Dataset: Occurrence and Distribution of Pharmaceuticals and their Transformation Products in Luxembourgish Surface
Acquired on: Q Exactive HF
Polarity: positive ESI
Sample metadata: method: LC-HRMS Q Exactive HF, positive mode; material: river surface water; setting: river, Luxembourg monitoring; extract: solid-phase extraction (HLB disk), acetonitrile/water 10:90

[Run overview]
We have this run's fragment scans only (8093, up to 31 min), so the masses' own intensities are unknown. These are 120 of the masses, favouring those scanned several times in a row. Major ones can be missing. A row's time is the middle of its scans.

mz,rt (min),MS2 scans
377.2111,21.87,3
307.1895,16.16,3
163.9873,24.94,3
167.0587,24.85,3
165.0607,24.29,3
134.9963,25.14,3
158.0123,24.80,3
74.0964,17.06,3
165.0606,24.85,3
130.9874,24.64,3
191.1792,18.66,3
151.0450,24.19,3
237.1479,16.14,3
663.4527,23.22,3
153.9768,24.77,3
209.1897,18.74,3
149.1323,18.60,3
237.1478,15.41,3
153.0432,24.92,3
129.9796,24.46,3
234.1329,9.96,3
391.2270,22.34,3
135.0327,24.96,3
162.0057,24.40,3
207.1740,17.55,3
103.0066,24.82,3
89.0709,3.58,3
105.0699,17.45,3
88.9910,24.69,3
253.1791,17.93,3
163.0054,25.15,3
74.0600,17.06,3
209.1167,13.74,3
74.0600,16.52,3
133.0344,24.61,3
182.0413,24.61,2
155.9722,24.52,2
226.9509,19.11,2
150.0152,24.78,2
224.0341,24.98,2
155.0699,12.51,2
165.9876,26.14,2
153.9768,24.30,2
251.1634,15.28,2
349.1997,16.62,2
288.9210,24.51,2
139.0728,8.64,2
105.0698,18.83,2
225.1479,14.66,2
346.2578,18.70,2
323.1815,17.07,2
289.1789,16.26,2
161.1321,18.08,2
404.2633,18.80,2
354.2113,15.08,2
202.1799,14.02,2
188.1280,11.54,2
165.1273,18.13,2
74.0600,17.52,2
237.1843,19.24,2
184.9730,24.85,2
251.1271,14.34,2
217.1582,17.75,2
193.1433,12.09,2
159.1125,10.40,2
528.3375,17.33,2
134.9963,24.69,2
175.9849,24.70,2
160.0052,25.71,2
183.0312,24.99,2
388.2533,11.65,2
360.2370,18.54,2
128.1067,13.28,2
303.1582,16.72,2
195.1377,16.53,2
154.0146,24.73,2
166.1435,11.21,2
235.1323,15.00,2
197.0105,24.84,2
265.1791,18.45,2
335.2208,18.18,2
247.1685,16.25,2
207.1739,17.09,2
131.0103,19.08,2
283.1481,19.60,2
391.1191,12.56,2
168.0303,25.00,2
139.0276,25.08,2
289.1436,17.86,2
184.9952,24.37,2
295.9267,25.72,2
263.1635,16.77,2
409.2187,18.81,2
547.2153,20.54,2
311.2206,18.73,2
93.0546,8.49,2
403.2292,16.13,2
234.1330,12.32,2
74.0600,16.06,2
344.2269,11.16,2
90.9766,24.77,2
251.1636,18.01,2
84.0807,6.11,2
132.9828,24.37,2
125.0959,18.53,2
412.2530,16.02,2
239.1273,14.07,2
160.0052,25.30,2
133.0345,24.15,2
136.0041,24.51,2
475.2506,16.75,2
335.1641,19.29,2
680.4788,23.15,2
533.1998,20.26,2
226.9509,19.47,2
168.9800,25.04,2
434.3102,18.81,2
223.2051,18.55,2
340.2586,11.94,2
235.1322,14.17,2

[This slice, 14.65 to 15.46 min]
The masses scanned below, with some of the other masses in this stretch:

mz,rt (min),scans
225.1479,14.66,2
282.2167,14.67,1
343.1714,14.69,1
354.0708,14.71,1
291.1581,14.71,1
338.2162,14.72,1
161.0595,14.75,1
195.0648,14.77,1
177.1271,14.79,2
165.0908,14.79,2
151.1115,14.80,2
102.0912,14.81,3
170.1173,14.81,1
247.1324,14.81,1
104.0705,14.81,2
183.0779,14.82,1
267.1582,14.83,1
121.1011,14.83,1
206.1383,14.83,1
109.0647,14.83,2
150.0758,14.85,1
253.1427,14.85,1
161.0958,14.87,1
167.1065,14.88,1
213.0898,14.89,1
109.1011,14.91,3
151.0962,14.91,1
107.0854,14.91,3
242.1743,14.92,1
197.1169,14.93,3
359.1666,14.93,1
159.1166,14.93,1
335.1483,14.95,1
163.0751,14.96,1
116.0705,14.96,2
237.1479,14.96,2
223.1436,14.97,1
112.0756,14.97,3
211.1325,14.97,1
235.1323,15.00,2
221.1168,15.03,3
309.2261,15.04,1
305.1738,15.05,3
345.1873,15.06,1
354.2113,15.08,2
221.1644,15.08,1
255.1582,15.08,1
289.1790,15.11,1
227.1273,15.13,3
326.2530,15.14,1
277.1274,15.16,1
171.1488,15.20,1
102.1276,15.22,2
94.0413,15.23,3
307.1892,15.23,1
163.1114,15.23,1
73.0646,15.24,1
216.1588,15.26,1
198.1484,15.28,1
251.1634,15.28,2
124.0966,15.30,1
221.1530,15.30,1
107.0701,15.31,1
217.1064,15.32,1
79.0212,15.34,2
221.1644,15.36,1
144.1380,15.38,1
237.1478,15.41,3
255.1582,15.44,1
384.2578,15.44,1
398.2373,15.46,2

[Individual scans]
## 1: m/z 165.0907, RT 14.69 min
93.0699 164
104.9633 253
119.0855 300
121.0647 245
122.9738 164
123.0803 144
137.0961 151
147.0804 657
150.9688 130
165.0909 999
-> Composition C10H13O2+; not identified further. Estimated probability 0.99.
Fragment ions:
- m/z 93.0699 C7H9+ (loss of C3H4O2)
- m/z 119.0855 C9H11+ (loss of CH2O2)
- m/z 121.0647 C8H9O+ (loss of C2H4O)
- m/z 123.0803 C8H11O+ (loss of C2H2O)
- m/z 137.0961 C9H13O+ (loss of CO)
- m/z 147.0804 C10H11O+ (loss of H2O)
- m/z 165.0909 C10H13O2+ precursor

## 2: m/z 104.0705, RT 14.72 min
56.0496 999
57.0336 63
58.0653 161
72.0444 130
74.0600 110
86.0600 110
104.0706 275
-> Composition C4H10NO2+; not identified further. Estimated probability 1.00.
Fragment ions:
- m/z 56.0496 C3H6N+ (loss of CH4O2)
- m/z 57.0336 C3H5O+ (loss of CH5NO)
- m/z 58.0653 C3H8N+ (loss of CH2O2)
- m/z 72.0444 C3H6NO+ (loss of CH4O)
- m/z 74.0600 C3H8NO+ (loss of CH2O)
- m/z 86.0600 C4H8NO+ (loss of H2O)
- m/z 104.0706 C4H10NO2+ precursor

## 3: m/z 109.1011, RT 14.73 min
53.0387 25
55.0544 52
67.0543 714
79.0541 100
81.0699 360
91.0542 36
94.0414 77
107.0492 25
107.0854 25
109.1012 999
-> Composition C8H13+; not identified further. Estimated probability 1.00.
Fragment ions:
- m/z 55.0544 C4H7+ (loss of C4H6)
- m/z 67.0543 C5H7+ (loss of C3H6)
- m/z 79.0541 C6H7+ (loss of C2H6)
- m/z 81.0699 C6H9+ (loss of C2H4)
- m/z 109.1012 C8H13+ precursor

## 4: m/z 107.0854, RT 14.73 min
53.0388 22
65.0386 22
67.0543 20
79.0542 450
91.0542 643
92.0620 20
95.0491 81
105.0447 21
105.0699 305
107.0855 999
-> Composition C8H11+; not identified further. Estimated probability 1.00.
Fragment ions:
- m/z 79.0542 C6H7+ (loss of C2H4)
- m/z 91.0542 C7H7+ (loss of CH4)
- m/z 107.0855 C8H11+ precursor

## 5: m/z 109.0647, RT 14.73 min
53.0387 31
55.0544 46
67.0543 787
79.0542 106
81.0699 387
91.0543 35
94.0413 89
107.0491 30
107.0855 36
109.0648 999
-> Composition C7H9O+; not identified further. Estimated probability 1.00.
Fragment ions:
- m/z 55.0544 C4H7+ (loss of C3H2O)
- m/z 67.0543 C5H7+ (loss of C2H2O)
- m/z 79.0542 C6H7+ (loss of CH2O)
- m/z 81.0699 C6H9+ (loss of CO)
- m/z 91.0543 C7H7+ (loss of H2O)
- m/z 94.0413 C6H6O+•
- m/z 109.0648 C7H9O+ precursor

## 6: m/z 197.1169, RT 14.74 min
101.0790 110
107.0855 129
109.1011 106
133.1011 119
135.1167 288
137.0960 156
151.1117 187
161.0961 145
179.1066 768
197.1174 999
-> C11H16O3, [M+H]+: Loliolide or an isomer (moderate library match). CC1(C)CC(O)CC2(C)OC(=O)C=C12.
Fragment ions:
- m/z 107.0855 C8H11+ (loss of C3H6O3)
- m/z 109.1011 C8H13+ (loss of C3H4O3)
- m/z 133.1011 C10H13+ (loss of CH2O2 + H2O)
- m/z 135.1167 C10H15+ (loss of CH2O3)
- m/z 137.0960 C9H13O+ (loss of C2H4O2)
- m/z 151.1117 C10H15O+ (loss of CH2O2)
- m/z 161.0961 C11H13O+ (loss of 2 H2O)
- m/z 179.1066 C11H15O2+ (loss of H2O)
- m/z 197.1174 C11H17O3+ precursor

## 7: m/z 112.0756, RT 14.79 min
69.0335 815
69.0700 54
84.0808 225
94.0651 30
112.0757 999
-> Composition C6H10NO+; not identified further. Estimated probability 1.00.
Fragment ions:
- m/z 69.0335 C4H5O+ (loss of C2H5N)
- m/z 69.0700 C5H9+ (loss of HNCO)
- m/z 84.0808 C5H10N+ (loss of CO)
- m/z 112.0757 C6H10NO+ precursor

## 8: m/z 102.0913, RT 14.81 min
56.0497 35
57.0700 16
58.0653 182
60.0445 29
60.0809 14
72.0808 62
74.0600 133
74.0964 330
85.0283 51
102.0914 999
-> Composition C5H12NO+; not identified further. Estimated probability 1.00.
Fragment ions:
- m/z 56.0497 C3H6N+ (loss of C2H6O)
- m/z 57.0700 C4H9+ (loss of CH3NO)
- m/z 58.0653 C3H8N+ (loss of C2H4O)
- m/z 60.0445 C2H6NO+ (loss of C3H6)
- m/z 60.0809 C3H10N+ (loss of C2H2O)
- m/z 72.0808 C4H10N+ (loss of CH2O)
- m/z 74.0600 C3H8NO+ (loss of C2H4)
- m/z 74.0964 C4H12N+ (loss of CO)
- m/z 102.0914 C5H12NO+ precursor

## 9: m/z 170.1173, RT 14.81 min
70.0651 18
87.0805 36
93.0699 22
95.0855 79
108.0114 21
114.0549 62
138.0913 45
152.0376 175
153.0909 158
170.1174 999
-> C9H16NO2+; most likely C9H15NO2 as [M+H]+. No structure assigned. Estimated probability 0.76.
Fragment ions:
- m/z 70.0651 C4H8N+
- m/z 87.0805 C5H11O+ (loss of C4H5NO)
- m/z 93.0699 C7H9+ (loss of C2H7NO2)
- m/z 95.0855 C7H11+ (loss of C2H5NO2)
- m/z 114.0549 C5H8NO2+ (loss of C4H8)
- m/z 138.0913 C8H12NO+ (loss of CH4O)
- m/z 153.0909 C9H13O2+ (loss of NH3)
- m/z 170.1174 C9H16NO2+ precursor

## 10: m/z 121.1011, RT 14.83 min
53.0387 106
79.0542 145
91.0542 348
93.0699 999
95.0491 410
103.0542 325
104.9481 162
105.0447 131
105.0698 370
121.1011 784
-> Composition C9H13+; not identified further. Estimated probability 1.00.
Ranked candidates for C9H14O [M+H-H2O]+:
- 2-methylocta-3,5,7-trien-2-ol, C=CC=CC=CC(C)(C)O (6%)
- nona-3,5,7-trien-2-ol, CC=CC=CC=CC(C)O (6%)
- 2,6-dimethylhept-5-en-3-yn-2-ol, CC(C)=CC#CC(C)(C)O (4%)
- not listed (84%)
Fragment ions:
- m/z 53.0387 C4H5+ (loss of C5H8)
- m/z 79.0542 C6H7+ (loss of C3H6)
- m/z 91.0542 C7H7+ (loss of C2H6)
- m/z 93.0699 C7H9+ (loss of C2H4)
- m/z 105.0698 C8H9+ (loss of CH4)
- m/z 121.1011 C9H13+ precursor

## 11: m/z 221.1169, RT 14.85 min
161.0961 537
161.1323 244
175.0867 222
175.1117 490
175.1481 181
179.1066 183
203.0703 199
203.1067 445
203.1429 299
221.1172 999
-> Composition C13H17O3+; not identified further. Estimated probability 1.00.
Fragment ions:
- m/z 161.0961 C11H13O+ (loss of C2H4O2)
- m/z 175.1117 C12H15O+ (loss of CH2O2)
- m/z 179.1066 C11H15O2+ (loss of C2H2O)
- m/z 203.1067 C13H15O2+ (loss of H2O)
- m/z 221.1172 C13H17O3+ precursor

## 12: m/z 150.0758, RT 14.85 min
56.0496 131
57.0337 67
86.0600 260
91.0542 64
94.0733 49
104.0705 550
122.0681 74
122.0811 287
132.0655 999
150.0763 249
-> C5H12NO4+; most likely C5H11NO4 as [M+H]+. No structure assigned. Estimated probability 0.98.
Ranked candidates for C5H11NO4 [M+H]+:
- N-[1,3-dihydroxy-2-(hydroxymethyl)propan-2-yl]formamide, O=CNC(CO)(CO)CO (48%)
- N-(2,3,4-trihydroxybutyl)formamide, O=CNCC(O)C(O)CO (10%)
- not listed (42%)
Fragment ions:
- m/z 56.0496 C3H6N+ (loss of C2H6O4)
- m/z 57.0337 C3H5O+ (loss of C2H7NO3)
- m/z 86.0600 C4H8NO+ (loss of CH2O2 + H2O)
- m/z 104.0705 C4H10NO2+ (loss of CH2O2)
- m/z 122.0811 C4H12NO3+ (loss of CO)
- m/z 132.0655 C5H10NO3+ (loss of H2O)
- m/z 150.0763 C5H12NO4+ precursor

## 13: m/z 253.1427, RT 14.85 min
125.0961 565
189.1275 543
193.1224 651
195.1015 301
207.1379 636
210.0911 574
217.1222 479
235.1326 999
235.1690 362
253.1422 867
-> Composition C14H21O4+; not identified further. This ion alone may not settle the call. Estimated probability 0.98.
Fragment ions:
- m/z 125.0961 C8H13O+
- m/z 189.1275 C13H17O+ (loss of CH2O2 + H2O)
- m/z 193.1224 C12H17O2+ (loss of C2H4O2)
- m/z 195.1015 C11H15O3+ (loss of C3H6O)
- m/z 207.1379 C13H19O2+ (loss of CH2O2)
- m/z 217.1222 C14H17O2+ (loss of 2 H2O)
- m/z 235.1326 C14H19O3+ (loss of H2O)
- m/z 253.1422 C14H21O4+ precursor

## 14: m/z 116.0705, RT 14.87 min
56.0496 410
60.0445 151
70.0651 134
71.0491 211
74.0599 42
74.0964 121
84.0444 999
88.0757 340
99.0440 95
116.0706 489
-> Composition C5H10NO2+; not identified further. Estimated probability 1.00.
Fragment ions:
- m/z 56.0496 C3H6N+ (loss of C2H4O2)
- m/z 60.0445 C2H6NO+ (loss of C3H4O)
- m/z 70.0651 C4H8N+ (loss of CH2O2)
- m/z 71.0491 C4H7O+ (loss of CH3NO)
- m/z 74.0599 C3H8NO+ (loss of C2H2O)
- m/z 84.0444 C4H6NO+ (loss of CH4O)
- m/z 88.0757 C4H10NO+ (loss of CO)
- m/z 99.0440 C5H7O2+ (loss of NH3)
- m/z 116.0706 C5H10NO2+ precursor

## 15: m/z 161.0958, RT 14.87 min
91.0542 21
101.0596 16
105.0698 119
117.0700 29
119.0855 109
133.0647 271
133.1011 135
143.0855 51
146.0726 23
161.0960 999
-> Composition C11H13O+; not identified further. Estimated probability 1.00.
Fragment ions:
- m/z 91.0542 C7H7+ (loss of C4H6O)
- m/z 105.0698 C8H9+ (loss of C3H4O)
- m/z 117.0700 C9H9+ (loss of C2H4O)
- m/z 119.0855 C9H11+ (loss of C2H2O)
- m/z 133.0647 C9H9O+ (loss of C2H4)
- m/z 133.1011 C10H13+ (loss of CO)
- m/z 143.0855 C11H11+ (loss of H2O)
- m/z 161.0960 C11H13O+ precursor

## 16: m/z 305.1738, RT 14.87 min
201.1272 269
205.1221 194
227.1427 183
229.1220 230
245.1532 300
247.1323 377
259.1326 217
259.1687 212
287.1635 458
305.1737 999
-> Composition C18H25O4+; not identified further. Estimated probability 1.00.
Fragment ions:
- m/z 201.1272 C14H17O+
- m/z 205.1221 C13H17O2+
- m/z 227.1427 C16H19O+ (loss of C2H6O3)
- m/z 229.1220 C15H17O2+ (loss of C3H8O2)
- m/z 245.1532 C16H21O2+ (loss of C2H4O2)
- m/z 247.1323 C15H19O3+ (loss of C3H6O)
- m/z 259.1326 C16H19O3+ (loss of C2H6O)
- m/z 259.1687 C17H23O2+ (loss of CH2O2)
- m/z 287.1635 C18H23O3+ (loss of H2O)
- m/z 305.1737 C18H25O4+ precursor

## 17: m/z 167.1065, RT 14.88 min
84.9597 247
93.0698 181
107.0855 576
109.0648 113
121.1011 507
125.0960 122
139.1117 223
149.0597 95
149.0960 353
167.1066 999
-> Composition C10H15O2+; not identified further. Estimated probability 1.00.
Fragment ions:
- m/z 93.0698 C7H9+ (loss of C3H6O2)
- m/z 107.0855 C8H11+ (loss of C2H4O2)
- m/z 109.0648 C7H9O+ (loss of C3H6O)
- m/z 121.1011 C9H13+ (loss of CH2O2)
- m/z 125.0960 C8H13O+ (loss of C2H2O)
- m/z 139.1117 C9H15O+ (loss of CO)
- m/z 149.0960 C10H13O+ (loss of H2O)
- m/z 167.1066 C10H15O2+ precursor

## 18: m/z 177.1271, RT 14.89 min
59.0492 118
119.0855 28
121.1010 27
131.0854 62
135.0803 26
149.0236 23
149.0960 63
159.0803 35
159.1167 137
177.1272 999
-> Composition C12H17O+; not identified further. Estimated probability 1.00.
Fragment ions:
- m/z 59.0492 C3H7O+
- m/z 119.0855 C9H11+ (loss of C3H6O)
- m/z 121.1010 C9H13+ (loss of C3H4O)
- m/z 131.0854 C10H11+ (loss of C2H6O)
- m/z 135.0803 C9H11O+ (loss of C3H6)
- m/z 149.0960 C10H13O+ (loss of C2H4)
- m/z 159.1167 C12H15+ (loss of H2O)
- m/z 177.1272 C12H17O+ precursor

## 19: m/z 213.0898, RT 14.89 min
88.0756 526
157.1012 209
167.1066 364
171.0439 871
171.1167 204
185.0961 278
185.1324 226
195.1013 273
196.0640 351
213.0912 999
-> Best ion formula, uncertain: C14H13O2+. The call may need more than this one scan.

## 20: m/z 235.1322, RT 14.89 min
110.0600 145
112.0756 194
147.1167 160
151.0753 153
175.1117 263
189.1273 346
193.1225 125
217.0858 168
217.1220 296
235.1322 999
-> Composition C14H19O3+; not identified further. Estimated probability 1.00.
Fragment ions:
- m/z 147.1167 C11H15+ (loss of C3H4O3)
- m/z 151.0753 C9H11O2+ (loss of C5H8O)
- m/z 175.1117 C12H15O+ (loss of C2H4O2)
- m/z 189.1273 C13H17O+ (loss of CH2O2)
- m/z 193.1225 C12H17O2+ (loss of C2H2O)
- m/z 217.1220 C14H17O2+ (loss of H2O)
- m/z 235.1322 C14H19O3+ precursor

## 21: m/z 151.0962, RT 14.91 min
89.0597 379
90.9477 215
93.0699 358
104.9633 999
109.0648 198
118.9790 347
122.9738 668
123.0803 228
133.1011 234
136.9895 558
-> C6H15O4+; most likely C6H14O4 as [M+H]+. No structure assigned. Much of the strong signal is not assigned to this ion.

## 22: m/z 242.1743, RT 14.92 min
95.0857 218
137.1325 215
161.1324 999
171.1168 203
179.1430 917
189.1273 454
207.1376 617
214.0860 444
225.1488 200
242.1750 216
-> Composition C13H24NO3+; not identified further. Estimated probability 0.99.
Fragment ions:
- m/z 95.0857 C7H11+
- m/z 137.1325 C10H17+
- m/z 161.1324 C12H17+
- m/z 171.1168 C13H15+
- m/z 179.1430 C12H19O+ (loss of CH5NO2)
- m/z 189.1273 C13H17O+ (loss of 2 H2O + NH3)
- m/z 207.1376 C13H19O2+ (loss of H2O + NH3)
- m/z 225.1488 C13H21O3+ (loss of NH3)
- m/z 242.1750 C13H24NO3+ precursor

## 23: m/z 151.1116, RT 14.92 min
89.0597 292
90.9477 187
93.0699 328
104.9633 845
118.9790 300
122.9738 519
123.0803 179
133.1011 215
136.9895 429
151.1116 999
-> Best ion formula, uncertain: C10H15O+.

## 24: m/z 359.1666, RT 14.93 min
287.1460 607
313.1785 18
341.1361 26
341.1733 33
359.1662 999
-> Tentative formulas, best first: C21H27O3S+ 0.42.

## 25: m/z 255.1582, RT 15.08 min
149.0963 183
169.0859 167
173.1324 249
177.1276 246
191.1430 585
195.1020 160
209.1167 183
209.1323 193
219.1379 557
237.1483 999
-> Composition C14H23O4+; not identified further. Estimated probability 0.92.
Fragment ions:
- m/z 149.0963 C10H13O+
- m/z 169.0859 C9H13O3+ (loss of C5H10O)
- m/z 173.1324 C13H17+
- m/z 177.1276 C12H17O+ (loss of C2H6O3)
- m/z 191.1430 C13H19O+ (loss of CH2O2 + H2O)
- m/z 195.1020 C11H15O3+ (loss of C3H8O)
- m/z 209.1167 C12H17O3+ (loss of C2H6O)
- m/z 219.1379 C14H19O2+ (loss of 2 H2O)
- m/z 237.1483 C14H21O3+ (loss of H2O)

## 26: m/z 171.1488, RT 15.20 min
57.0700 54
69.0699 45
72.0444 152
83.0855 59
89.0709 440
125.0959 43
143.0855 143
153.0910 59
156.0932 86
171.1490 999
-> Tentatively 3-Cyclohexyl-1,1-dimethylurea, CN(C)C(=O)NC1CCCCC1 or a related isomer (C9H18N2O, [M+H]+). Estimated probability 0.52.
Ranked candidates for C9H18N2O [M+H]+:
- 3-Cyclohexyl-1,1-dimethylurea, CN(C)C(=O)NC1CCCCC1 (32%)
- not listed (68%)
Fragment ions:
- m/z 57.0700 C4H9+
- m/z 69.0699 C5H9+
- m/z 72.0444 C3H6NO+ (loss of C6H13N)
- m/z 83.0855 C6H11+ (loss of C3H8N2O)
- m/z 89.0709 C3H9N2O+ (loss of C6H10)
- m/z 125.0959 C8H13O+ (loss of CH6N2)
- m/z 171.1490 C9H19N2O+ precursor

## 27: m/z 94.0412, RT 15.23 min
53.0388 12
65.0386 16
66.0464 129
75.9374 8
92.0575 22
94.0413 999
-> Mass differences fit CO to 66.0464. Fragments with one fitting formula: 65.0386 C5H5+, 53.0388 C4H5+.

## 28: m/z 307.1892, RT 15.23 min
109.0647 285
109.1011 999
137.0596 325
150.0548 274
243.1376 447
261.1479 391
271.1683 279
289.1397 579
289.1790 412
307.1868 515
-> Best ion formula, uncertain: C18H27O4+. Estimated probability 0.60.
Fragment ions:
- m/z 109.0647 C7H9O+
- m/z 109.1011 C8H13+
- m/z 137.0596 C8H9O2+
- m/z 243.1376 C16H19O2+
- m/z 261.1479 C16H21O3+ (loss of C2H6O)
- m/z 271.1683 C18H23O2+ (loss of 2 H2O)
- m/z 289.1790 C18H25O3+ (loss of H2O)
- m/z 307.1868 C18H27O4+ precursor

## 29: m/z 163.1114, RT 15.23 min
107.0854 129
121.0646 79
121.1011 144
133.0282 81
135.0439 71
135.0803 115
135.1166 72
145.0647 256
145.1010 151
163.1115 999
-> Composition C11H15O+; not identified further. Estimated probability 1.00.
Fragment ions:
- m/z 107.0854 C8H11+ (loss of C3H4O)
- m/z 121.0646 C8H9O+ (loss of C3H6)
- m/z 121.1011 C9H13+ (loss of C2H2O)
- m/z 135.0803 C9H11O+ (loss of C2H4)
- m/z 135.1166 C10H15+ (loss of CO)
- m/z 145.1010 C11H13+ (loss of H2O)
- m/z 163.1115 C11H15O+ precursor

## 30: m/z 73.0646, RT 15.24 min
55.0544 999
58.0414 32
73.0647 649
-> C4H9O+; most likely C4H8O as [M+H]+. No structure assigned. Estimated probability 0.95.
Ranked candidates for C4H8O [M+H]+:
- Butanone, CCC(C)=O (47%)
- 2-methylpropanal, CC(C)C=O (11%)
- not listed (42%)
Fragment ions:
- m/z 55.0544 C4H7+ (loss of H2O)
- m/z 73.0647 C4H9O+ precursor

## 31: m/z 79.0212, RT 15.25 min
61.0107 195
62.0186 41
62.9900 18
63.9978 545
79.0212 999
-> C2H6OS, seen as [M+H]+; assigned to Dimethyl sulfoxide, C[S+](C)[O-]. Estimated probability 0.90.
Ranked candidates for C2H6OS [M+H]+:
- Dimethyl sulfoxide, C[S+](C)[O-] (90%)
- not listed (10%)
Fragment ions:
- m/z 61.0107 C2H5S+ (loss of H2O)
- m/z 79.0212 C2H7OS+ precursor

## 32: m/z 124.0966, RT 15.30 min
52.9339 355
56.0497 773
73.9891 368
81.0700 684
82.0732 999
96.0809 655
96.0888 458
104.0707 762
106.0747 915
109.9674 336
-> Best ion formula, uncertain: C4H14NO3+. This scan alone may not settle the call.

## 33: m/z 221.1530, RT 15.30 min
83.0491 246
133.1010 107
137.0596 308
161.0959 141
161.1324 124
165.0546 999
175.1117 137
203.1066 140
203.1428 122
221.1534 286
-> Composition C14H21O2+; not identified further. Estimated probability 0.99.
Fragment ions:
- m/z 83.0491 C5H7O+
- m/z 133.1010 C10H13+ (loss of C4H8O2)
- m/z 137.0596 C8H9O2+ (loss of C6H12)
- m/z 161.0959 C11H13O+ (loss of C3H8O)
- m/z 161.1324 C12H17+ (loss of C2H4O2)
- m/z 175.1117 C12H15O+ (loss of C2H6O)
- m/z 203.1428 C14H19O+ (loss of H2O)
- m/z 221.1534 C14H21O2+ precursor

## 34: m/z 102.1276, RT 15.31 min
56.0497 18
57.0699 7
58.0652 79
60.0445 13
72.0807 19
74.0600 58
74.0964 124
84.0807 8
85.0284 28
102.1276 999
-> Tentatively Triethylamine, CCN(CC)CC (C6H15N, [M+H]+). Estimated probability 0.56.
Ranked candidates for C6H15N [M+H]+:
- Triethylamine, CCN(CC)CC (56%)
- not listed (44%)
Fragment ions:
- m/z 57.0699 C4H9+ (loss of C2H7N)
- m/z 58.0652 C3H8N+ (loss of C3H8)
- m/z 72.0807 C4H10N+ (loss of C2H6)
- m/z 74.0964 C4H12N+ (loss of C2H4)
- m/z 102.1276 C6H16N+ precursor

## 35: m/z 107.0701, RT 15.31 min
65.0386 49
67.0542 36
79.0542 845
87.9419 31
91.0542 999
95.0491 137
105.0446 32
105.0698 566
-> Composition C4H11O3+; not identified further. This scan alone may not settle the call.

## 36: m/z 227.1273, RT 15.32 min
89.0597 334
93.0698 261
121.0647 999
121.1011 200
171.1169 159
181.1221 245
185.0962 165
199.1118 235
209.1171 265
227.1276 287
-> Tentatively 2-[2-(2-phenoxyethoxy)ethoxy]ethanol, OCCOCCOCCOc1ccccc1 (C12H18O4, [M+H]+). Estimated probability 0.56.
Ranked candidates for C12H18O4 [M+H]+:
- 2-[2-(2-phenoxyethoxy)ethoxy]ethanol, OCCOCCOCCOc1ccccc1 (56%)
- 2-[1-(2-phenoxyethoxy)ethoxy]ethanol, CC(OCCO)OCCOc1ccccc1 (5%)
- not listed (39%)
Fragment ions:
- m/z 89.0597 C4H9O2+
- m/z 93.0698 C7H9+
- m/z 121.0647 C8H9O+
- m/z 121.1011 C9H13+
- m/z 181.1221 C11H17O2+ (loss of CH2O2)
- m/z 209.1171 C12H17O3+ (loss of H2O)
- m/z 227.1276 C12H19O4+ precursor

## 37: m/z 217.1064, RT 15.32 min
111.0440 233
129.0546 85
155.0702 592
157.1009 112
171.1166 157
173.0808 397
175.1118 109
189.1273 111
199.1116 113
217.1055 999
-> Tentative formulas, best first: C10H17O5+ 0.63. Top candidate: [M+H]+ of C10H16O5. Assuming C10H17O5+: peaks explained: 173.0808 C8H13O4+, 155.0702 C8H11O3+, 129.0546 C6H9O3+, 111.0440 C6H7O2+.

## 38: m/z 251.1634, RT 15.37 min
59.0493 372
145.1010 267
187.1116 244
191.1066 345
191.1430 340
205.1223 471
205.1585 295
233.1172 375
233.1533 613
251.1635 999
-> C15H23O3+; most likely C15H22O3 as [M+H]+. No structure assigned. Estimated probability 0.88.
Fragment ions:
- m/z 59.0493 C3H7O+
- m/z 145.1010 C11H13+
- m/z 187.1116 C13H15O+
- m/z 191.1066 C12H15O2+ (loss of C3H8O)
- m/z 191.1430 C13H19O+ (loss of C2H4O2)
- m/z 205.1223 C13H17O2+ (loss of C2H6O)
- m/z 205.1585 C14H21O+ (loss of CH2O2)
- m/z 233.1533 C15H21O2+ (loss of H2O)
- m/z 251.1635 C15H23O3+ precursor

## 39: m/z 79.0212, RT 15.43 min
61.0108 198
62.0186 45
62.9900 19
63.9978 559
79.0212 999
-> C2H6OS, seen as [M+H]+; assigned to Dimethyl sulfoxide, C[S+](C)[O-]. Estimated probability 0.90.
Ranked candidates for C2H6OS [M+H]+:
- Dimethyl sulfoxide, C[S+](C)[O-] (90%)
- not listed (10%)
Fragment ions:
- m/z 61.0108 C2H5S+ (loss of H2O)
- m/z 79.0212 C2H7OS+ precursor

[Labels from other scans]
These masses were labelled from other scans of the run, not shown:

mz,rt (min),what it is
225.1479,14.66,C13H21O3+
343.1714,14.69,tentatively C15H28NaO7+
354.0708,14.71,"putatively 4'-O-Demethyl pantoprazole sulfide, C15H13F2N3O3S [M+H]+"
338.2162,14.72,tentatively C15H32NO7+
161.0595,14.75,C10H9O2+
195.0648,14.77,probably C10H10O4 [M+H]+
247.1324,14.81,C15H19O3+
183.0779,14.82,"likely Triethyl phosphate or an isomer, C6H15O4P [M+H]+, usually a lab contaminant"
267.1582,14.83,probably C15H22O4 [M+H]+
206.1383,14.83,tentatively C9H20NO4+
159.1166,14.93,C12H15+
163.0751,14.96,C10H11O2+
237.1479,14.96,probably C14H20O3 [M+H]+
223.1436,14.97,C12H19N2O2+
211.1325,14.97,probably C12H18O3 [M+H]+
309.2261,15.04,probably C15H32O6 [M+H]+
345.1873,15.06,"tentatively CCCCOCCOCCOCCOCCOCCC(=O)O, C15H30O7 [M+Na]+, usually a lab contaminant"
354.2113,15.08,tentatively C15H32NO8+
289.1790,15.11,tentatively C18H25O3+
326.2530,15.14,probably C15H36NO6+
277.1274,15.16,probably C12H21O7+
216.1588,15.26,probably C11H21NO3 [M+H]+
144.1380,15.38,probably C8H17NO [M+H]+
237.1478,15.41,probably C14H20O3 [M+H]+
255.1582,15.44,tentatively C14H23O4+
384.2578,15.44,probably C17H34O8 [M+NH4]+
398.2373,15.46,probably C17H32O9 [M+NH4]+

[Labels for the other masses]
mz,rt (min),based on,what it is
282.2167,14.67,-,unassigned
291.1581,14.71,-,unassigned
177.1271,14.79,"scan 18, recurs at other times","C12H17O+ (perhaps background, or a peak's tail)"
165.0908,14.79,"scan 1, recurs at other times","C10H13O2+ (perhaps background, or a peak's tail)"
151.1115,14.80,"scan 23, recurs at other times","tentatively C10H15O+ (perhaps background, or a peak's tail)"
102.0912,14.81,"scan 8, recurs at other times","C5H12NO+ (perhaps background, or a peak's tail)"
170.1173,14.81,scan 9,probably C9H15NO2 [M+H]+
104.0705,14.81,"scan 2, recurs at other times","C4H10NO2+ (perhaps background, or a peak's tail)"
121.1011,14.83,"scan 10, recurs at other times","C9H13+ (perhaps background, or a peak's tail)"
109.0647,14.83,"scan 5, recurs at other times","C7H9O+ (perhaps background, or a peak's tail)"
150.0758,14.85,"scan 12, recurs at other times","probably C5H11NO4 [M+H]+ (perhaps background, or a peak's tail)"
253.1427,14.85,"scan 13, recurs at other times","probably C14H21O4+ (perhaps background, or a peak's tail)"
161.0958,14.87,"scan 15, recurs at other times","C11H13O+ (perhaps background, or a peak's tail)"
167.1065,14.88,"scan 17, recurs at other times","C10H15O2+ (perhaps background, or a peak's tail)"
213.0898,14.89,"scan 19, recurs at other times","tentatively C14H13O2+ (perhaps background, or a peak's tail)"
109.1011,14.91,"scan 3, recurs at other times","C8H13+ (perhaps background, or a peak's tail)"
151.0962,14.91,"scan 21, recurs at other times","probably C6H14O4 [M+H]+ (the spectrum may be mixed) (perhaps background, or a peak's tail)"
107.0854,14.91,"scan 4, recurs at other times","C8H11+ (perhaps background, or a peak's tail)"
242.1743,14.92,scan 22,C13H24NO3+
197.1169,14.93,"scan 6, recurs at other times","tentatively Loliolide or an isomer, C11H16O3 [M+H]+ (perhaps background, or a peak's tail)"
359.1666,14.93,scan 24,unassigned
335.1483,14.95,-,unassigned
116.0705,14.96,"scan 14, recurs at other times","C5H10NO2+ (perhaps background, or a peak's tail)"
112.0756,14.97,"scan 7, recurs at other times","C6H10NO+ (perhaps background, or a peak's tail)"
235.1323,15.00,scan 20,C14H19O3+
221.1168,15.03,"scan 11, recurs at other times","C13H17O3+ (perhaps background, or a peak's tail)"
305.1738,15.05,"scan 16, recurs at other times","C18H25O4+ (perhaps background, or a peak's tail)"
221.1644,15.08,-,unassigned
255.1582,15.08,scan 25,C14H23O4+
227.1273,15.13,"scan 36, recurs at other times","tentatively 2-[2-(2-phenoxyethoxy)ethoxy]ethanol, C12H18O4 [M+H]+, usually a lab contaminant (perhaps background, or a peak's tail)"
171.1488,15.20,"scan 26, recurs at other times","tentatively 3-Cyclohexyl-1,1-dimethylurea or an isomer, C9H18N2O [M+H]+ (perhaps background, or a peak's tail)"
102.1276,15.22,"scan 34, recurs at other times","tentatively Triethylamine, C6H15N [M+H]+, usually a lab contaminant (perhaps background, or a peak's tail)"
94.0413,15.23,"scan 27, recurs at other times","unassigned (perhaps background, or a peak's tail)"
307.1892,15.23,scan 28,tentatively C18H27O4+
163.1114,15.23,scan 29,C11H15O+
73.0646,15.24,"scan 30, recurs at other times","probably C4H8O [M+H]+ (perhaps background, or a peak's tail)"
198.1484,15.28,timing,probably [M+H-H2O]+ of the molecule that gives 216.1588 (C11H21NO3)
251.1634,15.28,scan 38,probably C15H22O3 [M+H]+
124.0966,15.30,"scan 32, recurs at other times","tentatively C4H14NO3+ (perhaps background, or a peak's tail)"
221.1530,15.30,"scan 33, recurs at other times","C14H21O2+ (perhaps background, or a peak's tail)"
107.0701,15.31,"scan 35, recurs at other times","probably C4H11O3+ (perhaps background, or a peak's tail)"
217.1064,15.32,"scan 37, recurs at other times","unassigned (perhaps background, or a peak's tail)"
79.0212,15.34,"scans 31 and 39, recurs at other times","Dimethyl sulfoxide, C2H6OS [M+H]+, usually a lab contaminant (perhaps background, or a peak's tail)"
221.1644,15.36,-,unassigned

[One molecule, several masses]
- At 15.26 min, 2 masses probably come from one molecule, C11H21NO3: 216.1588 [M+H]+ and 198.1484 [M+H-H2O]+.